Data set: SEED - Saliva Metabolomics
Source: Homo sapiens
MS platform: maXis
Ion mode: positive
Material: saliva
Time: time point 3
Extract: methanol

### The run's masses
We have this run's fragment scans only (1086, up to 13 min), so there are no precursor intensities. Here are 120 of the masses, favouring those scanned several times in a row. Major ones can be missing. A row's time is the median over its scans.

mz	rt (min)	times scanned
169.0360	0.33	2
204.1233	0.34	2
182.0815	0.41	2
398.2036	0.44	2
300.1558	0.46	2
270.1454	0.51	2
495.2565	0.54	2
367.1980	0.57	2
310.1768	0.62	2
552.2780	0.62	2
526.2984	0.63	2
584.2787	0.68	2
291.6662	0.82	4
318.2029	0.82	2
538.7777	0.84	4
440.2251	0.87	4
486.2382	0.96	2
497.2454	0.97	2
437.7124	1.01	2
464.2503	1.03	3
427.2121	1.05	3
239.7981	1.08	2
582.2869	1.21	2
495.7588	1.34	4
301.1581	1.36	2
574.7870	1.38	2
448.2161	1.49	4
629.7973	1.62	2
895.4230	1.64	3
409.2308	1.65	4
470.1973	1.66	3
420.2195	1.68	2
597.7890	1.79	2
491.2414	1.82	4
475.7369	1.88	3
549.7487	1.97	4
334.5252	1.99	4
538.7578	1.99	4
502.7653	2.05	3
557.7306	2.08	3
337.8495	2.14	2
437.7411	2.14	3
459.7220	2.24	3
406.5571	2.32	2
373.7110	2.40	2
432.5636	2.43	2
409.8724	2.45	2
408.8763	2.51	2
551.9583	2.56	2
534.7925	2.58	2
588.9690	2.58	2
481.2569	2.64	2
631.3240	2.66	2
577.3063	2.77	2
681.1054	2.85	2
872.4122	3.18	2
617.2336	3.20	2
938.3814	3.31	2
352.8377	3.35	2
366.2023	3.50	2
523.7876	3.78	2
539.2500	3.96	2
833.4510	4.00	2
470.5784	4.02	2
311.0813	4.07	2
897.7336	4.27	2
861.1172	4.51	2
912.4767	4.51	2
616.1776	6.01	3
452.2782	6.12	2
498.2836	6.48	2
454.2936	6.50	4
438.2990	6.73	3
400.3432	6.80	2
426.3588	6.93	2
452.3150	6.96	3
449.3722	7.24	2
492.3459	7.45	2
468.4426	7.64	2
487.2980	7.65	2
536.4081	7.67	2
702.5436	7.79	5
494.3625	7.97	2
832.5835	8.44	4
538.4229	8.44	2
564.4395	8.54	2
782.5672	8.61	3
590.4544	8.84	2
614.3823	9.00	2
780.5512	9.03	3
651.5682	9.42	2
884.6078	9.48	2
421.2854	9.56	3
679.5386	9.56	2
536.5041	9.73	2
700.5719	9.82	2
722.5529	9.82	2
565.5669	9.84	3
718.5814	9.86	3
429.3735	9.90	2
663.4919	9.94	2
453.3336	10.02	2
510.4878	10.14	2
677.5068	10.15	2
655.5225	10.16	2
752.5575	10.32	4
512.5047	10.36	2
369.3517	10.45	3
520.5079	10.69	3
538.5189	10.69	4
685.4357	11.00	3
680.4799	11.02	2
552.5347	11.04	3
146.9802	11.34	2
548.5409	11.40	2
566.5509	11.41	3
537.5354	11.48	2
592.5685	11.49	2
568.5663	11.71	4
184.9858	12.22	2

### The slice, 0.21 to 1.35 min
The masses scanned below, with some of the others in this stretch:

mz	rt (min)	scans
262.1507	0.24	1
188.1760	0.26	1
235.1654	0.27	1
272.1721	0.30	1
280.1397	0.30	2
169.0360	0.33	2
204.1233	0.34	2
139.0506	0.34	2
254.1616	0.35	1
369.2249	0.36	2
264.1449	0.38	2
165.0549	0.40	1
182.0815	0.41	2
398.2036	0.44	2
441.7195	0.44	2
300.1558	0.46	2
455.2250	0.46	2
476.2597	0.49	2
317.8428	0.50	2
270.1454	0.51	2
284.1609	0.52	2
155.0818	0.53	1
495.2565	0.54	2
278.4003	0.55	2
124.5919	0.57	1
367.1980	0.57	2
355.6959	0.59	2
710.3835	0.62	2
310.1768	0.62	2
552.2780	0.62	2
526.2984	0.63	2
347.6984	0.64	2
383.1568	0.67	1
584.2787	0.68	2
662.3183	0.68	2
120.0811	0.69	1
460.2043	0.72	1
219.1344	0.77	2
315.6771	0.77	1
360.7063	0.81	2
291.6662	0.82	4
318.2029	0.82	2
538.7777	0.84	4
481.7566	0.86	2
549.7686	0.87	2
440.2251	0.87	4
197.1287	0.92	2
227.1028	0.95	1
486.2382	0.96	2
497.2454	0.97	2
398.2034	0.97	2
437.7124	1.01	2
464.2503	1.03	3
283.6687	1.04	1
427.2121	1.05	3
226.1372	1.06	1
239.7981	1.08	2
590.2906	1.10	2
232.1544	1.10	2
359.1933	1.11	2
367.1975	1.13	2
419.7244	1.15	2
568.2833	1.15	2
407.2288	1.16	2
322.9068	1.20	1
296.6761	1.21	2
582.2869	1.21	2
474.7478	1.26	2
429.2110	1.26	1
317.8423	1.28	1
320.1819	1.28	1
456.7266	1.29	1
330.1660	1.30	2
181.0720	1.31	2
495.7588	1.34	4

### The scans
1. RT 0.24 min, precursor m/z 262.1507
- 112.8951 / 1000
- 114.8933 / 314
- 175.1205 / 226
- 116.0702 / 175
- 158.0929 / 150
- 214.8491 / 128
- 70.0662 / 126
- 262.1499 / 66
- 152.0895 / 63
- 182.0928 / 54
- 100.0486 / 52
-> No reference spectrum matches. No confident formula. By mass alone: 116.0702 C5H10NO2+.

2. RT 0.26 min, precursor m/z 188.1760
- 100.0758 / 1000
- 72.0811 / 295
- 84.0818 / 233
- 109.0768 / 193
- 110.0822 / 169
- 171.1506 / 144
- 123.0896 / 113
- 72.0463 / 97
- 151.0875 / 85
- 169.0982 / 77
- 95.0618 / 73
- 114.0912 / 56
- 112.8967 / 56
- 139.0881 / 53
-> Fragment formulas: 171.1506 C9H19N2O+, 114.0912 C6H12NO+, 100.0758 C5H10NO+, 95.0618 C5H7N2+, 84.0818 C5H10N+, 72.0811 C4H10N+. C9H22N3O+; most likely C9H21N3O as [M+H]+. No structure assigned. Confidence 0.97.

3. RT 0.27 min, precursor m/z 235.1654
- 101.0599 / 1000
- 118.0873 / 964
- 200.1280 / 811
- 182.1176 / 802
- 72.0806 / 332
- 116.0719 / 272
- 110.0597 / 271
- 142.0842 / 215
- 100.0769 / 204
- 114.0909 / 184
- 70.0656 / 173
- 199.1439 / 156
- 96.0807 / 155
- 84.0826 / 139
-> Composition C10H23N2O4+; not identified further. Confidence 0.99.

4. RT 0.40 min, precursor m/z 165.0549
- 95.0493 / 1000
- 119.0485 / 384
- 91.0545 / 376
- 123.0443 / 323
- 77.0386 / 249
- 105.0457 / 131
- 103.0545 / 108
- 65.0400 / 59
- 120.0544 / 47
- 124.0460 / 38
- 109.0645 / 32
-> Level 3: related to the [M+H-H2O]+ ion of Tropic acid, O=C(O)C(CO)c1ccccc1, with +O (+15.9949 Da). Ion formula C9H9O3+. The link is tentative.

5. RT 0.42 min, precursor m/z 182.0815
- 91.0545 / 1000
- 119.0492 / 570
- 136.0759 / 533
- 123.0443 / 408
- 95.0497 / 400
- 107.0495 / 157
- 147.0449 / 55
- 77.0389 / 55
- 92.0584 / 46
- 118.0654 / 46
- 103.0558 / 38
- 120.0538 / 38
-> Losses: CH2O2 (formic acid (or H2O + CO)) to 136.0759, C2H5NO2 (glycine) to 107.0495. Diagnostic: 136.0759 tyrosine immonium, 107.0495 hydroxybenzyl, 91.0545 benzyl/tropylium. Level 2: Tyrosine | C9H11NO3 | [M+H]+ | C(=O)(O)C(N)Cc1ccc(O)cc1 Isomers are not excluded. (Organic acids and derivatives / Carboxylic acids and derivatives)

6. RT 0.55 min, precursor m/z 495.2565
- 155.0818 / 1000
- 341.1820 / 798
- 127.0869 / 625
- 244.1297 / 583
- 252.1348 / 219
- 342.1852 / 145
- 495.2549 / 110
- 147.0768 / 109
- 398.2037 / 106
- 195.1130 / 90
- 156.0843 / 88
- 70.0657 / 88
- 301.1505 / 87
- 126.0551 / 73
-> C22H35N6O7+; most likely C22H34N6O7 as [M+H]+. No structure assigned. Confidence 1.00.
Chance of each structure for C22H34N6O7 [M+H]+: NCC(=O)N1CCCC1C(=O)N1CCCC1C(=O)N1CCCC1C(=O)NC(CCC(N)=O)C(=O)O (in silico), p=23%; not listed, p=77%

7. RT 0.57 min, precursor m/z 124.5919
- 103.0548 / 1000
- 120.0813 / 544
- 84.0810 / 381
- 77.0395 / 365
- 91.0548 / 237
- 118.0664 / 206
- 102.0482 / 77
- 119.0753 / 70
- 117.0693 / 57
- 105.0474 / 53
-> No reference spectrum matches. No confident formula.

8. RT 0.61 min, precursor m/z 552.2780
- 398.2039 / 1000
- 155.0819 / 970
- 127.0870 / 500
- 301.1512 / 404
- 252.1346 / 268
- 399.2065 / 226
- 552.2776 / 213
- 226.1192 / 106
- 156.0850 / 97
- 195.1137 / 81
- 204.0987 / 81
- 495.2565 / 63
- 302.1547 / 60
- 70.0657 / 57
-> C24H38N7O8+; most likely C24H37N7O8 as [M+H]+. No structure assigned. Confidence 0.98. Class: Polypeptides.
Chance of each structure for C24H37N7O8 [M+H]+: NCC(=O)N1CCCC1C(=O)N1CCCC1C(=O)N1CCCC1C(=O)NC(CCC(N)=O)C(=O)NCC(=O)O (in silico), p=22%; not listed, p=78%

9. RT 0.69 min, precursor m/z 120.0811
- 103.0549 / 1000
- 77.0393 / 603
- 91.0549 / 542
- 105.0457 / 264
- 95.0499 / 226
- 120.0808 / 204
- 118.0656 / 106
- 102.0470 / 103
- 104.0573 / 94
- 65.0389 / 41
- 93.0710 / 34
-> Fragment formulas: 103.0549 C8H7+, 91.0549 C7H7+, 77.0393 C6H5+. Composition C8H10N+; not identified further. Confidence 1.00.

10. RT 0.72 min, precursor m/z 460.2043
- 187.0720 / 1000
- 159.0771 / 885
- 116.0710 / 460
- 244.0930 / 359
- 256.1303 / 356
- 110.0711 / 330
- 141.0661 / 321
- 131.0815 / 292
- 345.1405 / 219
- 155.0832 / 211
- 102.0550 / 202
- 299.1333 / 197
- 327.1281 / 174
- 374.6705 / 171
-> C18H30N5O9+; most likely C18H29N5O9 as [M+H]+. No structure assigned. Confidence 0.96.
Chance of each structure for C18H29N5O9 [M+H]+: CC(O)C(NC(=O)CNC(=O)C(CCC(=O)O)NC(=O)CN)C(=O)N1CCCC1C(=O)O (in silico), p=16%; not listed, p=84%

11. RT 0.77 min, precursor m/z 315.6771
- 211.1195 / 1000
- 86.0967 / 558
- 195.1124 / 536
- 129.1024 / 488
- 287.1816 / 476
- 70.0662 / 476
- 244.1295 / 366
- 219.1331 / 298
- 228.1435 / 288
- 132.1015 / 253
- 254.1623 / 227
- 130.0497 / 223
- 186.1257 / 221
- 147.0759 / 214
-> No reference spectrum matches. No confident formula. By mass alone: 86.0967 C5H12N+, 70.0662 C4H8N+. Possible markers: 86.0967 (leucine or isoleucine immonium), 70.0662 (proline immonium).

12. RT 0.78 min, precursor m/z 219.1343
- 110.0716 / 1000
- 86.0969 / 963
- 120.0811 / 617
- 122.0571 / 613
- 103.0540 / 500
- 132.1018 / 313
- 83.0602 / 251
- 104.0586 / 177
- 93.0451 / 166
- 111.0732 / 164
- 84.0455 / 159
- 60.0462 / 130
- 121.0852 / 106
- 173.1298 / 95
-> Assigned ions: 120.0811 C8H10N+, 103.0540 C8H7+, 86.0969 C5H12N+. Tentative composition C9H19N2O4+. Confidence 0.80.

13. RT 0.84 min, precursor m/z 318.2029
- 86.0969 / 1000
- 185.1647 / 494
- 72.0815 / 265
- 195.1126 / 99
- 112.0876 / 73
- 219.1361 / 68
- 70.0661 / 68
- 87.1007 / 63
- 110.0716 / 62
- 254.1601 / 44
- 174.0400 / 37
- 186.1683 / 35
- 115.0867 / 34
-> C14H28N3O5+; most likely C14H27N3O5 as [M+H]+. No structure assigned. Confidence 0.98. Class: Polypeptides.

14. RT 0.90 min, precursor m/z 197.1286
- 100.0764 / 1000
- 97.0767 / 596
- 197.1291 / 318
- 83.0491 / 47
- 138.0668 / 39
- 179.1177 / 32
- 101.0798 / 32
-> Composition C10H17N2O2+; not identified further. Confidence 0.99.

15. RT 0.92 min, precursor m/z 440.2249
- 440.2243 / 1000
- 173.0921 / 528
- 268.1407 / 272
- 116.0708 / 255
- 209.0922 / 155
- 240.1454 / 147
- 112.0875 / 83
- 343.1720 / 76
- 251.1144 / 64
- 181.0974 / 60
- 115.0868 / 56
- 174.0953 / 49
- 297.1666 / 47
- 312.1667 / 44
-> C18H30N7O6+; most likely C18H29N7O6 as [M+H]+. No structure assigned. Confidence 0.99. Class: Polypeptides.
Chance of each structure for C18H29N7O6 [M+H]+: N=C(N)NCCCC(NC(=O)C1CCC(=O)N1)C(=O)NCC(=O)N1CCCC1C(=O)O (in silico), p=21%; not listed, p=79%

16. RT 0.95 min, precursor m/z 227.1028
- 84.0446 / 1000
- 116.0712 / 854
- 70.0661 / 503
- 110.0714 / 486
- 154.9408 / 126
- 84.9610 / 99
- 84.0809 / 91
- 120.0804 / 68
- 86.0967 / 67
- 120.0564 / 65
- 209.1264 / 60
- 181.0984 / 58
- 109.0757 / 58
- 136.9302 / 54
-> Fragment formulas: 116.0712 C5H10NO2+, 84.0809 C5H10N+, 84.0446 C4H6NO+, 70.0661 C4H8N+. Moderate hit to PyroGlu-Pro, O=C1CCC(C(=O)N2CCCC2C(=O)O)N1; C10H14N2O4 as [M+H]+. The formula is firmer than the structure. Belongs to Carboxylic acids and derivatives.

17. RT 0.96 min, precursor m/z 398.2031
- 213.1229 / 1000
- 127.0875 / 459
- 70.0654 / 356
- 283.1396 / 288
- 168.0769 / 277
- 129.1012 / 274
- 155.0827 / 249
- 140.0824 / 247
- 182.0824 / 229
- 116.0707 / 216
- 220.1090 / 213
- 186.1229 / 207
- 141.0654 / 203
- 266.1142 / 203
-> C17H28N5O6+; most likely C17H27N5O6 as [M+H]+. No structure assigned. Confidence 0.98. Class: Polypeptides.
Chance of each structure for C17H27N5O6 [M+H]+: NC(=O)CCC(N)C(=O)NCC(=O)N1CCCC1C(=O)N1CCCC1C(=O)O (in silico), p=19%; not listed, p=81%

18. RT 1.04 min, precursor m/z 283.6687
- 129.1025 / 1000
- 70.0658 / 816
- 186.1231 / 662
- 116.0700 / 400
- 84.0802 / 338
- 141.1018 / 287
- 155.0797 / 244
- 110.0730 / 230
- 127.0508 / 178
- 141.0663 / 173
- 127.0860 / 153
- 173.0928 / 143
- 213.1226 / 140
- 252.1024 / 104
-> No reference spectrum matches. No confident formula. By mass alone: 70.0658 C4H8N+. Possible markers: 70.0658 (proline immonium).

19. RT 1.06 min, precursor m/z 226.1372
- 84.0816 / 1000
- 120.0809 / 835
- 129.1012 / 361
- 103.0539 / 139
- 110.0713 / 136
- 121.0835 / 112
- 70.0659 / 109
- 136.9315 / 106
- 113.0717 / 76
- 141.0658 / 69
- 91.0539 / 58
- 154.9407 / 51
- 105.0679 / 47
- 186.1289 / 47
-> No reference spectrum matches. No confident formula. By mass alone: 120.0809 C8H10N+, 91.0539 C7H7+, 84.0816 C5H10N+, 70.0659 C4H8N+. Possible markers: 120.0809 (phenylalanine immonium), 84.0816 (lysine or pipecolate immonium).

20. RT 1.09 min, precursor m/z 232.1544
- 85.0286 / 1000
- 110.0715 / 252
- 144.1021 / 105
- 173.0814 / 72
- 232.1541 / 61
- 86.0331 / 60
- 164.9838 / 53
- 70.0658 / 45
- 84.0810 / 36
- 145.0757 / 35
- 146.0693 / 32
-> Lipid: CAR 4:0 (C11H21NO4, [M+H]+). The spectrum gives chain length, not branching or attachment site.

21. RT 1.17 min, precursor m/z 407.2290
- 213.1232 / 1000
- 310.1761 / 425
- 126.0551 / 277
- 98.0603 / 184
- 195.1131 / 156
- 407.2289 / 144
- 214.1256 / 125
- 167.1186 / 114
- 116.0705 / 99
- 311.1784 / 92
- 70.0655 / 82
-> Fragments: 310.1761 C15H24N3O4+, 213.1232 C10H17N2O3+, 195.1131 C10H15N2O2+, 167.1186 C9H15N2O+, 126.0551 C6H8NO2+, 98.0603 C5H8NO+. C20H31N4O5+; most likely C20H30N4O5 as [M+H]+. No structure assigned. Confidence 0.99.
Chance of each structure for C20H30N4O5 [M+H]+: O=C(O)C1CCCN1C(=O)C1CCCN1C(=O)C1CCCN1C(=O)C1CCCN1 (in silico), p=22%; O=C(OC(=O)C1CCCN1C(=O)C1CCCN1)C1CCCN1C(=O)C1CCCN1, p=4%; not listed, p=74%

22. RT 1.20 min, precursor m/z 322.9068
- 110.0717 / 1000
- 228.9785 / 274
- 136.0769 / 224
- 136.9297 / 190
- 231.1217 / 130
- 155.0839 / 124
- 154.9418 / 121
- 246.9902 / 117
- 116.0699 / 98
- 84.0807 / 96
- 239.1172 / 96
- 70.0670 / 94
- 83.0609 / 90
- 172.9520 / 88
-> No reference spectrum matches. No confident formula. By mass alone: 116.0699 C5H10NO2+, 84.0807 C5H10N+, 83.0609 C4H7N2+.

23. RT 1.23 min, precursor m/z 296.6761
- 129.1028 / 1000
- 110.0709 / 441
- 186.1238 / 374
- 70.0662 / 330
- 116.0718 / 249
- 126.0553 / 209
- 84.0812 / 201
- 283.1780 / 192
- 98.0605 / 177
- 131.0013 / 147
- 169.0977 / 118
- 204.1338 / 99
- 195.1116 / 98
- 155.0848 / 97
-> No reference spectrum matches. No confident formula. By mass alone: 84.0812 C5H10N+, 70.0662 C4H8N+. Possible markers: 84.0812 (lysine or pipecolate immonium), 70.0662 (proline immonium).

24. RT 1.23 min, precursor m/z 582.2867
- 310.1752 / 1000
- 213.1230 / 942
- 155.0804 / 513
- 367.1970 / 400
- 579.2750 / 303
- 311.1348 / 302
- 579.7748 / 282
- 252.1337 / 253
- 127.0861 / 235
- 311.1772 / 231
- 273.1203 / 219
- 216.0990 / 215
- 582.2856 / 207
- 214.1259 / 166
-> C25H40N7O9+; most likely C25H39N7O9 as [M+H]+. No structure assigned. Confidence 0.93.
Chance of each structure for C25H39N7O9 [M+H]+: NC(=O)CCC(NC(=O)C(N)CO)C(=O)NCC(=O)N1CCCC1C(=O)N1CCCC1C(=O)N1CCCC1C(=O)O (in silico), p=22%; not listed, p=78%

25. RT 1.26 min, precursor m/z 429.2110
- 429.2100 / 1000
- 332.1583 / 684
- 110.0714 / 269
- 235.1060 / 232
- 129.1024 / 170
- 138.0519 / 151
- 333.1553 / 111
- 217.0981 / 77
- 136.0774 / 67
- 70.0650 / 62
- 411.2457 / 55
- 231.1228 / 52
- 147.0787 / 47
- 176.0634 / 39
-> Fragment formulas: 332.1583 C15H23N3NaO4+, 110.0714 C5H8N3+. C20H30N4NaO5+; most likely C20H30N4O5 as [M+Na]+. No structure assigned. Confidence 0.94.
Chance of each structure for C20H30N4O5 [M+Na]+: O=C(O)C1CCCN1C(=O)C1CCCN1C(=O)C1CCCN1C(=O)C1CCCN1 (in silico), p=20%; O=C(OC(=O)C1CCCN1C(=O)C1CCCN1)C1CCCN1C(=O)C1CCCN1, p=10%; not listed, p=70%

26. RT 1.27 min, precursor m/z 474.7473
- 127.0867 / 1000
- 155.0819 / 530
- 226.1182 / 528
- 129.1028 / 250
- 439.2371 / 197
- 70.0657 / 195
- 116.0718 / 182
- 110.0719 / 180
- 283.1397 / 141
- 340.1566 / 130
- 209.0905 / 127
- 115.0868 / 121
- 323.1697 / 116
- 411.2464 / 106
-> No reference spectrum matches. No confident formula. By mass alone: 116.0718 C5H10NO2+, 115.0868 C5H11N2O+, 70.0657 C4H8N+. Possible markers: 70.0657 (proline immonium).

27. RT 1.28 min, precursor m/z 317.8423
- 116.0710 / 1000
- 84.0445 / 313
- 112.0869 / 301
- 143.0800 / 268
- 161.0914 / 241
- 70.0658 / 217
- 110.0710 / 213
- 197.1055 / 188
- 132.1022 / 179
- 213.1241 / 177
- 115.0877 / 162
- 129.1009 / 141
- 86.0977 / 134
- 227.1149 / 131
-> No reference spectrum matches. No confident formula. By mass alone: 116.0710 C5H10NO2+, 115.0877 C5H11N2O+, 110.0710 C5H8N3+, 84.0445 C4H6NO+, 70.0658 C4H8N+. Possible markers: 110.0710 (histidine immonium), 84.0445 (glutamate or glutamine fragment), 70.0658 (proline immonium).

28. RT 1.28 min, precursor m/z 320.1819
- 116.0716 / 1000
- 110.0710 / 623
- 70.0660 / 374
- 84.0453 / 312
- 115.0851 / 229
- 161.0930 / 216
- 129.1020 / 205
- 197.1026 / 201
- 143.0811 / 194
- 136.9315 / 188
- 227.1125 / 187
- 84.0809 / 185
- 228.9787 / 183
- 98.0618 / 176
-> Tentative composition C13H26N3O6+. Confidence 0.54.

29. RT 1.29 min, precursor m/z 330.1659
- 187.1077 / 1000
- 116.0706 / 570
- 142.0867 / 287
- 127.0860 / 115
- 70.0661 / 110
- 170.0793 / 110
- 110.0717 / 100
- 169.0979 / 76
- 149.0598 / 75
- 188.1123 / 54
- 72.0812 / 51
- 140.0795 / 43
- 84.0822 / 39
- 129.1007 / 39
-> Fragments: 187.1077 C8H15N2O3+, 142.0867 C7H12NO2+, 127.0860 C6H11N2O+, 116.0706 C5H10NO2+. Likely Asp-Val-Pro, CC(C)C(NC(=O)C(N)CC(=O)O)C(=O)N1CCCC1C(=O)O or a close isomer (C14H23N3O6, [M+H]+). Confidence 0.72. Class: Carboxylic acids and derivatives.

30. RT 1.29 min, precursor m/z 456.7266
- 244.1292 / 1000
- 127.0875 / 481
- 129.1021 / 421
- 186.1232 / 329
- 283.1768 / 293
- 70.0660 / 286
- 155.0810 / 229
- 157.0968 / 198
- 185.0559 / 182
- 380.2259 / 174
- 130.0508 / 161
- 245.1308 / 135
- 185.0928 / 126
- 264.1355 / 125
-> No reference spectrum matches. No confident formula. By mass alone: 130.0508 C5H8NO3+, 127.0875 C6H11N2O+, 70.0660 C4H8N+. Possible markers: 70.0660 (proline immonium).

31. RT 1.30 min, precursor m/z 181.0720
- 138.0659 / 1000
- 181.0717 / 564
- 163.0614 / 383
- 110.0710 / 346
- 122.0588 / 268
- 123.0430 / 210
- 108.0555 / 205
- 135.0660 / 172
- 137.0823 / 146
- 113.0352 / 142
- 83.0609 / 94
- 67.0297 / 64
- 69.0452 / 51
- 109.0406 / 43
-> [M+H]+, C7H8N4O2, Cn1cnc2c1c(=O)[nH]c(=O)n2C, Theobromine [level 2]. Compound class: Organoheterocyclic compounds / Imidazopyrimidines.

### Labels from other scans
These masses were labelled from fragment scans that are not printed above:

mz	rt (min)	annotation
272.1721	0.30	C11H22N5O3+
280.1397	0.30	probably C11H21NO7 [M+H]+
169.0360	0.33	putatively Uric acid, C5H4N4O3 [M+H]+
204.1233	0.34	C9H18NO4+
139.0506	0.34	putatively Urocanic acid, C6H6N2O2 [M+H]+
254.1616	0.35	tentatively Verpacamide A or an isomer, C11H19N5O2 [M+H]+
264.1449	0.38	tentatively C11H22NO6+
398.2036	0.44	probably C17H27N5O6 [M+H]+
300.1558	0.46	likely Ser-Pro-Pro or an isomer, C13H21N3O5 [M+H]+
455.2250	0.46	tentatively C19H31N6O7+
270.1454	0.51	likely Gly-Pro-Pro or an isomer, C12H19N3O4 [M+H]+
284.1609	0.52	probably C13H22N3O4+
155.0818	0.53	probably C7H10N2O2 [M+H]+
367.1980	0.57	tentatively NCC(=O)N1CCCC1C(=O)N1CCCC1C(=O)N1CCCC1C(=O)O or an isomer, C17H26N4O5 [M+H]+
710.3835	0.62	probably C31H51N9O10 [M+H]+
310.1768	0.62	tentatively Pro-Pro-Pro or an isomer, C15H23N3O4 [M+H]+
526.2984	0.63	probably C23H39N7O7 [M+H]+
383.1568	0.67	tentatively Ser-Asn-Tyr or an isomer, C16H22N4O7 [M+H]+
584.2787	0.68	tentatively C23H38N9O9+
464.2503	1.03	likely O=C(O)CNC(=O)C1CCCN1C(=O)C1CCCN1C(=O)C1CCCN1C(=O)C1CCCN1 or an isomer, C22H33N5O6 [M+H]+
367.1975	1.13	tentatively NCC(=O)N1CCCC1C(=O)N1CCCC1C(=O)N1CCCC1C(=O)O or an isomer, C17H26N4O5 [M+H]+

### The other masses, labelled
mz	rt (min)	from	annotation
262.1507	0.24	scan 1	unlabelled
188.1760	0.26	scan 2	probably C9H21N3O [M+H]+
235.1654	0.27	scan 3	C10H23N2O4+
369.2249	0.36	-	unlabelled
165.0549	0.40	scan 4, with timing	probably [M+H-NH3]+ of the molecule that gives 182.0815 (putatively Tyrosine)
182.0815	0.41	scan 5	putatively Tyrosine, C9H11NO3 [M+H]+
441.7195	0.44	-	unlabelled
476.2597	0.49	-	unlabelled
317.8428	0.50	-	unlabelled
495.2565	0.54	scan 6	probably C22H34N6O7 [M+H]+
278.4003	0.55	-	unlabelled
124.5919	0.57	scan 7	unlabelled
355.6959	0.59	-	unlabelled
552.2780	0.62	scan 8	probably C24H37N7O8 [M+H]+
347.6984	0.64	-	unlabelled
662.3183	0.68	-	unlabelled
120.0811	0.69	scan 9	C8H10N+
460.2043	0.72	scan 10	probably C18H29N5O9 [M+H]+
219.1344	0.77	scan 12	tentatively C9H19N2O4+
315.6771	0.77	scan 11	unlabelled
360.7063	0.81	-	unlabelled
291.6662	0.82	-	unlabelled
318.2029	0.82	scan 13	probably C14H27N3O5 [M+H]+
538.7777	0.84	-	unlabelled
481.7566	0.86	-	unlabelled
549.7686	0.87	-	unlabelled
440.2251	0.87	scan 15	probably C18H29N7O6 [M+H]+
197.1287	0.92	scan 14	C10H17N2O2+
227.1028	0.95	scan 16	tentatively PyroGlu-Pro or an isomer, C10H14N2O4 [M+H]+
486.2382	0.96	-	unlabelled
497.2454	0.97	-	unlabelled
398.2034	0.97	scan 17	probably C17H27N5O6 [M+H]+
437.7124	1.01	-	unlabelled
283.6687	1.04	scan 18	unlabelled
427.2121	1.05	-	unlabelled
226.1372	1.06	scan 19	unlabelled
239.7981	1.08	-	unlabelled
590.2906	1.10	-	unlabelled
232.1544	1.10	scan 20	CAR 4:0, C11H21NO4 [M+H]+
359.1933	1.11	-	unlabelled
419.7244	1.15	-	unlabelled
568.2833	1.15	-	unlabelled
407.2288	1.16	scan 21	probably C20H30N4O5 [M+H]+
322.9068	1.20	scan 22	unlabelled
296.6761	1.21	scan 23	unlabelled
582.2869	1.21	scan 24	probably C25H39N7O9 [M+H]+
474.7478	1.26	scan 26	unlabelled
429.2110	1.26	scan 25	probably C20H30N4O5 [M+Na]+
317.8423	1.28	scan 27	unlabelled
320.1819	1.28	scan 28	tentatively C13H26N3O6+
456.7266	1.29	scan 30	unlabelled
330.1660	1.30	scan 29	likely Asp-Val-Pro or an isomer, C14H23N3O6 [M+H]+
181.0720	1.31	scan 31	putatively Theobromine, C7H8N4O2 [M+H]+
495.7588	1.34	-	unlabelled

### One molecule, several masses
- At 0.41 min, 2 masses probably come from one molecule, putatively Tyrosine (C9H11NO3): 182.0815 [M+H]+ and 165.0549 [M+H-NH3]+.